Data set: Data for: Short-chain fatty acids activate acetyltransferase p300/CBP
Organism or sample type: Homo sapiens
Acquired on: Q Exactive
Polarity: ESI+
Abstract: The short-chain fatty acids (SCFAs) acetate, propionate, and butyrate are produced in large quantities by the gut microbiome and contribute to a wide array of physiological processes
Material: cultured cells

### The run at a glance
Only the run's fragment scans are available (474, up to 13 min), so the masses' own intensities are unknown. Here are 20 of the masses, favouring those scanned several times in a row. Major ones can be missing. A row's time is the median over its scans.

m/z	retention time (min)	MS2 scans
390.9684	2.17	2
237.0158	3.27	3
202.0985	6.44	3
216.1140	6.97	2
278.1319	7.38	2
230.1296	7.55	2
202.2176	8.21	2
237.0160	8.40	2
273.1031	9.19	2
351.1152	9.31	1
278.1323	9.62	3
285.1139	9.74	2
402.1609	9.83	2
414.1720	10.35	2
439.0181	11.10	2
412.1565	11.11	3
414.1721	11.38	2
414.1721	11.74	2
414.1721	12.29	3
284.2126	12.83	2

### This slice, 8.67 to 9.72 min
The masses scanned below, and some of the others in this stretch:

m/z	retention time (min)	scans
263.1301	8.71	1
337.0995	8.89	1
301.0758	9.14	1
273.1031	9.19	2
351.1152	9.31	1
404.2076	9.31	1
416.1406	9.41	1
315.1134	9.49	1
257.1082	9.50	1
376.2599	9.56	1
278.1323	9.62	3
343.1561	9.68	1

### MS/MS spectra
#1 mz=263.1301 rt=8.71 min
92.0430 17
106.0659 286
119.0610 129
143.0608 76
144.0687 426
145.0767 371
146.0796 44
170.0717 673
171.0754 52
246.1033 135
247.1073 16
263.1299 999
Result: C16H15N4+; most likely C16H14N4 as [M+H]+. No structure assigned.

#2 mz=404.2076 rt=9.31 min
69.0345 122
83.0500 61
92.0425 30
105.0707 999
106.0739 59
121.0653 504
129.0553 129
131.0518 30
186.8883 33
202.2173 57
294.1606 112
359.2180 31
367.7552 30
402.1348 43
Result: C22H30NO6+; most likely C22H26O6 as [M+NH4]+. No structure assigned.
Ranked candidates for C22H26O6 [M+NH4]+: Cc1ccc(C2OC3COC(c4ccc(C)cc4)OC3C(C(O)CO)O2)cc1 (47%); Cc1ccc(C2OCC(C(O)C(O)C3COC(c4ccc(C)cc4)O3)O2)cc1 (9%); Cc1ccccc1C1OC2COC(c3ccccc3C)OC2C(C(O)CO)O1 (4%); Cc1ccc(C2OCC(C3OC(c4ccc(C)cc4)OC3C(O)CO)O2)cc1 (3%); not listed (37%)

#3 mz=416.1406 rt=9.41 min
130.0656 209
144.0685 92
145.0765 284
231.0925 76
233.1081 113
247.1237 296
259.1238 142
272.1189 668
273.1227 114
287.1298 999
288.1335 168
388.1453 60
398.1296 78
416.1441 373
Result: Level 4: C17H15F2N9O2 | [M+H]+.

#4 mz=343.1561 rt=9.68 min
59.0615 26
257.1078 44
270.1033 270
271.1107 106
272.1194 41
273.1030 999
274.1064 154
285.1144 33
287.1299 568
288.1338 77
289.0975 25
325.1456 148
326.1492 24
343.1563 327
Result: Formula only (level 4): C21H18N4O, [M+H]+.

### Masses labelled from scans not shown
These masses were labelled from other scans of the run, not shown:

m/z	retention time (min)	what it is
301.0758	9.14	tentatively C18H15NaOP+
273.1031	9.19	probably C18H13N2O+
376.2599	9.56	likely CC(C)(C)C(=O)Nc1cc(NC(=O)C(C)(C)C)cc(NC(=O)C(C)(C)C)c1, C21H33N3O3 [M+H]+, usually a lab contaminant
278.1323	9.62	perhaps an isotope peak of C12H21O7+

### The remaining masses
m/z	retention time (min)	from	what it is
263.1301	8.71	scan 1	probably C16H14N4 [M+H]+
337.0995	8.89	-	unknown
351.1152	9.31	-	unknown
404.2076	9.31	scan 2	probably C22H26O6 [M+NH4]+
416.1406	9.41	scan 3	probably C17H15F2N9O2 [M+H]+
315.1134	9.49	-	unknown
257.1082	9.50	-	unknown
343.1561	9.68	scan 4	probably C21H18N4O [M+H]+